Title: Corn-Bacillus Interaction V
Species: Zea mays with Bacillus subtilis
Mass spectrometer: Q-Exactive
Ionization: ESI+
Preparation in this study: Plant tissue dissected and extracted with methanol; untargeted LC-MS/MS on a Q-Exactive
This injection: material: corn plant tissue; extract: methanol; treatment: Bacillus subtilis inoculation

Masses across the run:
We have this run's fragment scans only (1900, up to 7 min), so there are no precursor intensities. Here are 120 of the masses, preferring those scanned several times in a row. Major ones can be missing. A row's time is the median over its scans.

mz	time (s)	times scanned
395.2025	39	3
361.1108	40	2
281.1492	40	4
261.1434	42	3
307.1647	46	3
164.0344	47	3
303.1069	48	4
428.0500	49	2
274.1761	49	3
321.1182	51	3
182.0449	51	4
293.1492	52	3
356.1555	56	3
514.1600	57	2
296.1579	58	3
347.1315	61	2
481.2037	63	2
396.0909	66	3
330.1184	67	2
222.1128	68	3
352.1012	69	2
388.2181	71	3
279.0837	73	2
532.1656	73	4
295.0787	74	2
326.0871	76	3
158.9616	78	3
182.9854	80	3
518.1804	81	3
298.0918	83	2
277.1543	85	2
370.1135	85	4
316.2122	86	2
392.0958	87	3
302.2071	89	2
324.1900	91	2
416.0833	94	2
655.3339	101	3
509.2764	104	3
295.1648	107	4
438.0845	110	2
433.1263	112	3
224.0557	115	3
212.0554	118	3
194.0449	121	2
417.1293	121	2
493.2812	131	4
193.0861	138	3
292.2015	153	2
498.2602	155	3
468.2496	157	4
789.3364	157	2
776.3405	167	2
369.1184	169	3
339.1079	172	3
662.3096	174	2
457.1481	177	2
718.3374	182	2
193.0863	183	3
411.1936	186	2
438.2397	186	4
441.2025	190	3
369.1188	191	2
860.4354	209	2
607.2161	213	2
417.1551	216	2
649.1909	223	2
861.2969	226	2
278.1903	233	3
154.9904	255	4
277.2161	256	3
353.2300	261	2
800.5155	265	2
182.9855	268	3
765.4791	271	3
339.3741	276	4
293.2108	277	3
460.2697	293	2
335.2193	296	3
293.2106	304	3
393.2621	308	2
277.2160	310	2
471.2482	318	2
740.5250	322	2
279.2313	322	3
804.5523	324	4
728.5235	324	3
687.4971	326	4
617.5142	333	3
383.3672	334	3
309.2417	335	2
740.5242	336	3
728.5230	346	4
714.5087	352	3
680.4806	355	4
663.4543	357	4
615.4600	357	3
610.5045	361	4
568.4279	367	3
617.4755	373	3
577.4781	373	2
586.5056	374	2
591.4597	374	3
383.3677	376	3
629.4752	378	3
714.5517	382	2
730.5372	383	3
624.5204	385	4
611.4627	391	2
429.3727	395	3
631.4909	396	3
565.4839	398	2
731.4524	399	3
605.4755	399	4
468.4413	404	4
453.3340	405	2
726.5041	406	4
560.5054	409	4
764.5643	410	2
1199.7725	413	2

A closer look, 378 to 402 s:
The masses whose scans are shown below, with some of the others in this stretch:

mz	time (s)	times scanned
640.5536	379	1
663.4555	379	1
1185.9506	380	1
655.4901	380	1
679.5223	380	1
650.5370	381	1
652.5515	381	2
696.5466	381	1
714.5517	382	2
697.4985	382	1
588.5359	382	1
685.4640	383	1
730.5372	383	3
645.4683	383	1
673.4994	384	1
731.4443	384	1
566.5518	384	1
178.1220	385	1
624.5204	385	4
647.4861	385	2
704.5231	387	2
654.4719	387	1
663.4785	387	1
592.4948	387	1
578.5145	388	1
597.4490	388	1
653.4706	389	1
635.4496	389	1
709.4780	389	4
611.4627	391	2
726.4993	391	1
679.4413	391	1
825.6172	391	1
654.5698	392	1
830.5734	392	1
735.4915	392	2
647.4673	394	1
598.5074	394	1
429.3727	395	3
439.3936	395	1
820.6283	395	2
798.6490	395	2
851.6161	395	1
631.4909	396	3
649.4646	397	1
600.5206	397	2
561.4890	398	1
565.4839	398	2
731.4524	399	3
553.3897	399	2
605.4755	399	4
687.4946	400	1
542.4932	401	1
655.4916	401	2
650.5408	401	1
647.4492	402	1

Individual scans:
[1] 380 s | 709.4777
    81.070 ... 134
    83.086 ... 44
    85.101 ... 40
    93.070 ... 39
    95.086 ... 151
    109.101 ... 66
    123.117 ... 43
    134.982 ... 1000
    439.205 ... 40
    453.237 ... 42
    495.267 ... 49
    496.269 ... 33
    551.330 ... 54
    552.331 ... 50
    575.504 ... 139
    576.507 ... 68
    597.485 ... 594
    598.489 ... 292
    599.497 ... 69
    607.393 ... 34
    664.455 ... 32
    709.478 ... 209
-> Assigned ions: 134.982 CH5NaO4P+, 123.117 C9H15+, 109.101 C8H13+, 95.086 C7H11+, 83.086 C6H11+, 81.070 C6H9+. C38H71NaO8P+; most likely C38H71O8P as [M+Na]+. No structure assigned. Estimated probability 0.95. Class: Glycerophospholipids.

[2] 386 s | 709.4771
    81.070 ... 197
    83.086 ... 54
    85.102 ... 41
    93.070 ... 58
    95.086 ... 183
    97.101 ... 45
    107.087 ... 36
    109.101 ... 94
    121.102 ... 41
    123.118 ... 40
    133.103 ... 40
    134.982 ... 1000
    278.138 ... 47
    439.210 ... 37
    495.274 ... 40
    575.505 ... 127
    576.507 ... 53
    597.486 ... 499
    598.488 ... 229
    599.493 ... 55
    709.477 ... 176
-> Fragments: 134.982 CH5NaO4P+, 95.086 C7H11+, 81.070 C6H9+. C38H71NaO8P+; most likely C38H71O8P as [M+Na]+. No structure assigned. Estimated probability 0.95. Class: Glycerophospholipids.

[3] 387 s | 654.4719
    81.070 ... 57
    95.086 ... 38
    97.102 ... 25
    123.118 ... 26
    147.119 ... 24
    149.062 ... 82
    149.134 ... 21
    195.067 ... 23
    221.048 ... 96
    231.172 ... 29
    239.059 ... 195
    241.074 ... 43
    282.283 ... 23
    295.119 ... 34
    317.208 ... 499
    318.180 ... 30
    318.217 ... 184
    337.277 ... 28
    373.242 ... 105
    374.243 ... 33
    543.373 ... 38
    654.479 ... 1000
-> By mass alone: 95.086 C7H11+, 81.070 C6H9+.

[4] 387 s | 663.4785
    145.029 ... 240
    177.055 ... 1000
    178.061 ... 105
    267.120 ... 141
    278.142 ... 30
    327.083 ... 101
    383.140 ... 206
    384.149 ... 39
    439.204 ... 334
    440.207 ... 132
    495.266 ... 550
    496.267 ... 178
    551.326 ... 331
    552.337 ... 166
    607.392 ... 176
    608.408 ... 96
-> Best ion formula, uncertain: C39H67O8+. This scan alone may not settle the call. Some main peaks are unassigned, so the spectrum may be mixed.

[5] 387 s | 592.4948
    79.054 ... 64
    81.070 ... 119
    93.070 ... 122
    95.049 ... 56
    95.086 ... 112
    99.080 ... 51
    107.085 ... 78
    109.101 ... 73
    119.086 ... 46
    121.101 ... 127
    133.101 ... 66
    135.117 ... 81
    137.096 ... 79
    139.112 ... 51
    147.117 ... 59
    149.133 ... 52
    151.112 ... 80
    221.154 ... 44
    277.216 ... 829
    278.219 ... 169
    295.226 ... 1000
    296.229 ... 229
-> Assigned ions: 295.226 C18H31O3+, 277.216 C18H29O2+, 121.101 C9H13+, 93.070 C7H9+. C36H66NO5+; most likely C36H62O5 as [M+NH4]+. No structure assigned. Estimated probability 0.85.

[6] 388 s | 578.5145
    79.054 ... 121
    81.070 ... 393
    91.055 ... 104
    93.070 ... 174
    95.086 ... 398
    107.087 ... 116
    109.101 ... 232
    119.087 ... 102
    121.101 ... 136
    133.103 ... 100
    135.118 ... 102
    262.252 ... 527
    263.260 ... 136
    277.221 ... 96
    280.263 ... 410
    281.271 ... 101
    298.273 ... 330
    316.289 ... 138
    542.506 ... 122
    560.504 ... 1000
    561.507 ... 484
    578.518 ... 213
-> Precursor loses H2O to 560.504. Assigned product ions: 560.504 C36H66NO3+, 298.273 C18H36NO2+, 280.263 C18H34NO+, 262.252 C18H32N+, 95.086 C7H11+, 81.070 C6H9+. C36H68NO4+; most likely C36H67NO4 as [M+H]+. No structure assigned. Estimated probability 0.95.

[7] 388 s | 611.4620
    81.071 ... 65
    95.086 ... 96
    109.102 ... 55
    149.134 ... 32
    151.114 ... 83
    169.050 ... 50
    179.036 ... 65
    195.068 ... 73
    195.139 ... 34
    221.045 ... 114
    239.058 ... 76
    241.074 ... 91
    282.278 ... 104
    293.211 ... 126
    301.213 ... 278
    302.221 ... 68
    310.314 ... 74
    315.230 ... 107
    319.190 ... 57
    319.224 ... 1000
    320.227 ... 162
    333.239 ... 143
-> Best ion formula, uncertain: C37H64NaO5+. This scan alone may not settle the call. Estimated probability 0.69.

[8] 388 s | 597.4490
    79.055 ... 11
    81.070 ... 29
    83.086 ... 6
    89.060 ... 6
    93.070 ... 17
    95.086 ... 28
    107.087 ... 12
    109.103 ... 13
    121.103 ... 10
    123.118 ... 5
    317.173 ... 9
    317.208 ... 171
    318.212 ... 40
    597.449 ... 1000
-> Appears at about the same time as scan 5, and together they fit one molecule, C36H62O5, as [M+NH4]+ there and [M+Na]+ here. That would make the ion C36H62NaO5+.
Possible structures for C36H62O5 [M+Na]+ (probability):
  CCCCCC=CCC=CCCCCCCCC(=O)OOOC(=O)CCCCCCCC=CCC=CCCCCC 0.18
  CCC=CCC=CCC(O)CCCCCCCCC(=O)OC(CC=CCC=CCC)CCCCCCCCC(=O)O 0.05
  not listed 0.77

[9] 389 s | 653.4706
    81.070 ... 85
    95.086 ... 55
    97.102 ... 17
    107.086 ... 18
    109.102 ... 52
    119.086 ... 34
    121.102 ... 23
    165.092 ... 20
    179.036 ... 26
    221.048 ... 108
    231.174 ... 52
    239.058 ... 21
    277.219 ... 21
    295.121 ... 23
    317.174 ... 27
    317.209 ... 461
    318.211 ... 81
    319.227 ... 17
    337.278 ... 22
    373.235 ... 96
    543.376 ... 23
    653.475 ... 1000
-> By mass alone: 121.102 C9H13+, 119.086 C9H11+, 95.086 C7H11+, 81.070 C6H9+.

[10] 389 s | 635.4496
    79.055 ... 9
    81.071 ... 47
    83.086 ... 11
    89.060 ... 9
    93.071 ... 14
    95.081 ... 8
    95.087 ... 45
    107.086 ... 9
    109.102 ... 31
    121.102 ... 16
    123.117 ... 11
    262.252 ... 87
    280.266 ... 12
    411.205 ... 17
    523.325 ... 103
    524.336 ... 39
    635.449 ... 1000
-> Peaks explained: 523.325 C27H48NaO8+, 109.102 C8H13+, 95.087 C7H11+, 81.071 C6H9+. Best ion formula, uncertain: C35H64NaO8+. Estimated probability 0.58.

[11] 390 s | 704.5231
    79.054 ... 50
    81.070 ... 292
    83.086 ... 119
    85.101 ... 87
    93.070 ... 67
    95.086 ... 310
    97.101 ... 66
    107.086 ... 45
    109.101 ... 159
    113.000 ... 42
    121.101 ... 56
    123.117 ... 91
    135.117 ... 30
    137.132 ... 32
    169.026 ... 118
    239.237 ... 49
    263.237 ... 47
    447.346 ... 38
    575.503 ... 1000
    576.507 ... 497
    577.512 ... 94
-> Fragment formulas: 575.503 C37H67O4+, 95.086 C7H11+. Ion formula C38H75NO8P+; adduct and structure open. Estimated probability 1.00. Class: Glycerophospholipids.

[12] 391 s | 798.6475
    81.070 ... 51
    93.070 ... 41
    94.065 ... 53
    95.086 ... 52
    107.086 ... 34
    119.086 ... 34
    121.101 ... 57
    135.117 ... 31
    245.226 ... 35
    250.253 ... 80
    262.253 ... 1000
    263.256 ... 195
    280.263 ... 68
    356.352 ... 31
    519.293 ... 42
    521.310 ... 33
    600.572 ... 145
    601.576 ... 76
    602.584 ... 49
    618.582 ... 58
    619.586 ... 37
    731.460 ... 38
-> Assigned product ions: 600.572 C40H74NO2+, 262.253 C18H32N+, 250.253 C17H32N+. Tentatively the lipid HexCer 40:2;O3 (C46H87NO9, [M+H]+). Estimated probability 0.51.

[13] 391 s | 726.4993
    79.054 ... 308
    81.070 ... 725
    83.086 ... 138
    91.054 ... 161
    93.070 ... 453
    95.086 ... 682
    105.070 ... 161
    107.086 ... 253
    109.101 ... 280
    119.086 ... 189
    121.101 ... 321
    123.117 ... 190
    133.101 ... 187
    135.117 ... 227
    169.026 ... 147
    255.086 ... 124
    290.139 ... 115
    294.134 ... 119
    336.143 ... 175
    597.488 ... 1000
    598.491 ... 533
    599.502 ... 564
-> By mass alone: 121.101 C9H13+, 95.086 C7H11+, 93.070 C7H9+, 81.070 C6H9+, 79.054 C6H7+. Tentative formulas, best first: C40H74NO6P2+ 0.36.

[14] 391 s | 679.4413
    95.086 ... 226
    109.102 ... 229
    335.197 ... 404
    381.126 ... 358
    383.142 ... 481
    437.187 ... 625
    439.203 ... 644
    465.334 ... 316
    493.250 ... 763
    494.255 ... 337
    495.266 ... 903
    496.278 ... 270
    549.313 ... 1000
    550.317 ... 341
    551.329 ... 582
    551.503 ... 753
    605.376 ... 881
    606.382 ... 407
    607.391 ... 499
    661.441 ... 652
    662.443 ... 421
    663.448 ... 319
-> By mass alone: 95.086 C7H11+.

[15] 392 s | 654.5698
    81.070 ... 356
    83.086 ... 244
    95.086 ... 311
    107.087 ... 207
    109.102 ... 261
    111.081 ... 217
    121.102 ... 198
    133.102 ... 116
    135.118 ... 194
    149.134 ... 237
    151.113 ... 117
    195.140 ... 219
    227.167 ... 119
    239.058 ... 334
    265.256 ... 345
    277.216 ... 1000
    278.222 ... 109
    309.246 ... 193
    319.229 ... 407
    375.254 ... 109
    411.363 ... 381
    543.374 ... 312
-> Best ion formula, uncertain: C39H76NO6+. This scan alone may not settle the call.

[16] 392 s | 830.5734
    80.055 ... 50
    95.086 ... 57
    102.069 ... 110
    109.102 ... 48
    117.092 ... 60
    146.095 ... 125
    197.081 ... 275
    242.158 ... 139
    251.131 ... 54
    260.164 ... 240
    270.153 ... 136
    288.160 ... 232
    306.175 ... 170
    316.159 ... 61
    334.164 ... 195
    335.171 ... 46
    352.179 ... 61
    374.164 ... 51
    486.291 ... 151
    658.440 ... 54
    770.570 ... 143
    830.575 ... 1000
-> By mass alone: 95.086 C7H11+.

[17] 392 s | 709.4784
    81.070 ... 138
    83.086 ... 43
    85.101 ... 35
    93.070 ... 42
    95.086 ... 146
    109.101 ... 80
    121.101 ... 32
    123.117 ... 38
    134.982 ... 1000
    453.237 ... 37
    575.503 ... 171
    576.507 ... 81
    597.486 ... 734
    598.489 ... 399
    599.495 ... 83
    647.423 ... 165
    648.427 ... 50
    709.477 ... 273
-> Fragment formulas: 134.982 CH5NaO4P+, 95.086 C7H11+, 81.070 C6H9+. C38H71NaO8P+; most likely C38H71O8P as [M+Na]+. No structure assigned. Estimated probability 0.95. Class: Glycerophospholipids.

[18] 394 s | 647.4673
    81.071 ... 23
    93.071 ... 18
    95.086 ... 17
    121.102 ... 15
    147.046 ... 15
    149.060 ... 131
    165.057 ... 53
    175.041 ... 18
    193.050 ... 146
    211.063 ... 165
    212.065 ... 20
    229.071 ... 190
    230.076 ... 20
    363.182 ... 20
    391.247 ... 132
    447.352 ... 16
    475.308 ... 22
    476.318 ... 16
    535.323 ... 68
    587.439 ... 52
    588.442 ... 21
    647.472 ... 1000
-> By mass alone: 95.086 C7H11+, 93.071 C7H9+, 81.071 C6H9+.

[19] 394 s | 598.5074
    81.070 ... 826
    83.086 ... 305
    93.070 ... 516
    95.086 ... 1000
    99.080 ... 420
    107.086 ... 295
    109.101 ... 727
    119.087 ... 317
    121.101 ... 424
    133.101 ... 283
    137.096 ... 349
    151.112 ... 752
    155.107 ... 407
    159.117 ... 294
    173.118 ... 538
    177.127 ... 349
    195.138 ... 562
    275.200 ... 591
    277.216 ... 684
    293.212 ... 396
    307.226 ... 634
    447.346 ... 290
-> By mass alone: 151.112 C10H15O+, 109.101 C8H13+, 95.086 C7H11+, 93.070 C7H9+, 81.070 C6H9+. Tentative formulas, best first: C35H68NO6+ 0.30.

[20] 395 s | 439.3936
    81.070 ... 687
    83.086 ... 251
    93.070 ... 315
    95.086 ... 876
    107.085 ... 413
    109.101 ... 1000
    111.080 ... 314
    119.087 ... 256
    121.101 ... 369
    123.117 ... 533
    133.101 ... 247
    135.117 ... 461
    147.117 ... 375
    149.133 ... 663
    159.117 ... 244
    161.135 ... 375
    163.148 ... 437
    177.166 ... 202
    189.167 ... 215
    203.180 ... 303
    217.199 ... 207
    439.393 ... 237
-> Fragments: 109.101 C8H13+, 95.086 C7H11+, 81.070 C6H9+. Best ion formula, uncertain: C31H51O+. Estimated probability 0.82.

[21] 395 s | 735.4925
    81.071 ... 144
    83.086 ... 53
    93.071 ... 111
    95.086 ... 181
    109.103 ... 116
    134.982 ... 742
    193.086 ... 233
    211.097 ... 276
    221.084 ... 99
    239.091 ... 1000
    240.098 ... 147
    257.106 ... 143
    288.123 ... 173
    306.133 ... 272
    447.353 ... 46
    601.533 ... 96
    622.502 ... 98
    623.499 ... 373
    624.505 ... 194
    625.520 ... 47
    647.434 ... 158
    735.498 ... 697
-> Best ion formula, uncertain: C40H73NaO8P+. This ion alone may not settle the call. Estimated probability 0.69.

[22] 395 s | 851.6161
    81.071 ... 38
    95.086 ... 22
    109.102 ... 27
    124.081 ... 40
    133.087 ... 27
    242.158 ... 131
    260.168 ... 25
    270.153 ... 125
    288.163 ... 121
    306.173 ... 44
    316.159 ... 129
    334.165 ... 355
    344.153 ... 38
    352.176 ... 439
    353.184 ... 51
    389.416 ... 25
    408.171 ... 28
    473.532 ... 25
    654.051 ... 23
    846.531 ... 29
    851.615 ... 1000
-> By mass alone: 109.102 C8H13+, 81.071 C6H9+.

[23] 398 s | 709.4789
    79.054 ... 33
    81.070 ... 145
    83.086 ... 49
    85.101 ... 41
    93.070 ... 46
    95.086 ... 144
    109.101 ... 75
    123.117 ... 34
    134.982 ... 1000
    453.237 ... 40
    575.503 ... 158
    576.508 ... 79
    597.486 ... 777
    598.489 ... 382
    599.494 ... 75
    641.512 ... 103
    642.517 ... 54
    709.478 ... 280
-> Fragments: 134.982 CH5NaO4P+, 95.086 C7H11+, 81.070 C6H9+. C38H71NaO8P+; most likely C38H71O8P as [M+Na]+. No structure assigned. Estimated probability 0.96. Class: Glycerophospholipids.

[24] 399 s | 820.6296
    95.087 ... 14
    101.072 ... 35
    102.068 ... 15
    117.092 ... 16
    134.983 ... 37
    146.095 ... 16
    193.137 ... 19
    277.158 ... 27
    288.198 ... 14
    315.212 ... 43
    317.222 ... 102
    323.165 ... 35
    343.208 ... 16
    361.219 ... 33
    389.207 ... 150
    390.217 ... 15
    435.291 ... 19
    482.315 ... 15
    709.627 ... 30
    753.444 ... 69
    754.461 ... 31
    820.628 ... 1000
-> Appears at about the same time as scan 12, and the two masses fit one molecule, C46H87NO9, as [M+H]+ there and [M+Na]+ here. Likely the lipid HexCer 40:2;O3 (C46H87NO9, [M+Na]+). This ion alone may not settle the call. Estimated probability 0.89.

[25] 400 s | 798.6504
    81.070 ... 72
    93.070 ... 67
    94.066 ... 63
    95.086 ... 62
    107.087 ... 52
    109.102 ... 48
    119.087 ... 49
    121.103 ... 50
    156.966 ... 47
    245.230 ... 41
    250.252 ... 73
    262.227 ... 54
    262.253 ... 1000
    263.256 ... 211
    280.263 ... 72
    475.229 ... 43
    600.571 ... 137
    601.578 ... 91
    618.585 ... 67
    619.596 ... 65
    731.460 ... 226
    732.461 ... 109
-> Appears at about the same time as scan 24, and the two masses fit one molecule, C46H87NO9, as [M+Na]+ there and [M+H]+ here. The ion is then C46H88NO9+.

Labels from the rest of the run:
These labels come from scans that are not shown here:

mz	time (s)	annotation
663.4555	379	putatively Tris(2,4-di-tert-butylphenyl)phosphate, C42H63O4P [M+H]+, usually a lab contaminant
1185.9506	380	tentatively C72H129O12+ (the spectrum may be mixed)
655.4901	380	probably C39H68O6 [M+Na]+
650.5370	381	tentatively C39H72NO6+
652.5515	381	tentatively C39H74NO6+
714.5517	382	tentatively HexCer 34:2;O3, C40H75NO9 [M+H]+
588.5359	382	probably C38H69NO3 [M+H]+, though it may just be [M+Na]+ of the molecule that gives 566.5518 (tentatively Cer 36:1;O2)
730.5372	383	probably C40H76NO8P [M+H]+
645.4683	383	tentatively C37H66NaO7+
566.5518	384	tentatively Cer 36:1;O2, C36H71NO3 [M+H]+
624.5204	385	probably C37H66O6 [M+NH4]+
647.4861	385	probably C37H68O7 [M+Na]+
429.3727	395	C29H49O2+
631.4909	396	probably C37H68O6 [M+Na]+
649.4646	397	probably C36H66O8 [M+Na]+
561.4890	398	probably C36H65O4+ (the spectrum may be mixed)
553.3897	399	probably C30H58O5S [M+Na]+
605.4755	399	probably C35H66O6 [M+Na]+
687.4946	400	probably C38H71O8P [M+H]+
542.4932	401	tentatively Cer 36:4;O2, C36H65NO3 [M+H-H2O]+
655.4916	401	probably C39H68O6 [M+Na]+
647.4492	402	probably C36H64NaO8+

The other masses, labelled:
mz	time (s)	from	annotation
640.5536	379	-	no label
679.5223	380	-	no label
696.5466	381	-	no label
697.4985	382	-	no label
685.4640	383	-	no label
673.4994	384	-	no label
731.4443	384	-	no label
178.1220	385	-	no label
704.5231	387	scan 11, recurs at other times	C38H75NO8P+ (perhaps background, or a peak's tail)
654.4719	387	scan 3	no label
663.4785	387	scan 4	tentatively C39H67O8+ (the spectrum may be mixed)
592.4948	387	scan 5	probably C36H62O5 [M+NH4]+
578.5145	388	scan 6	probably C36H67NO4 [M+H]+
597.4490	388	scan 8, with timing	probably [M+Na]+ of the molecule that gives 592.4948 (C36H62O5)
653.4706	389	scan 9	no label
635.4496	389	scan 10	tentatively C35H64NaO8+
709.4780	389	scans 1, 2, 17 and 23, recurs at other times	probably C38H71O8P [M+Na]+ (perhaps background, or a peak's tail)
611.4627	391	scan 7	tentatively C37H64NaO5+
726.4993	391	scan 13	no label
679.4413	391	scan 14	no label
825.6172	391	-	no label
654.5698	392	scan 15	tentatively C39H76NO6+
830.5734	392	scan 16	no label
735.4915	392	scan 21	tentatively C40H73NaO8P+
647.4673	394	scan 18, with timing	probably [M+K]+ of the molecule that gives 631.4909 (C37H68O6)
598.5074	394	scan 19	no label
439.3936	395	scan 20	tentatively C31H51O+
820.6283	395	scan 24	likely HexCer 40:2;O3, C46H87NO9 [M+Na]+
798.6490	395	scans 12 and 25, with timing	probably [M+H]+ of the molecule that gives 820.6283 (likely HexCer 40:2;O3)
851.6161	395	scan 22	no label
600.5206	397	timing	probably [M+NH4]+ of the molecule that gives 605.4755 (C35H66O6)
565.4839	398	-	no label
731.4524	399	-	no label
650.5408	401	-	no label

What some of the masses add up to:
- At 387 s, 2 masses probably come from one molecule, C36H62O5: 592.4948 [M+NH4]+ and 597.4490 [M+Na]+.
- At 395 s, 2 masses probably come from one molecule, likely HexCer 40:2;O3 (C46H87NO9): 820.6283 [M+Na]+ and 798.6490 [M+H]+.
- At 396 s, 2 masses probably come from one molecule, C37H68O6: 631.4909 [M+Na]+ and 647.4673 [M+K]+.
- At 399 s, 2 masses probably come from one molecule, C35H66O6: 605.4755 [M+Na]+ and 600.5206 [M+NH4]+.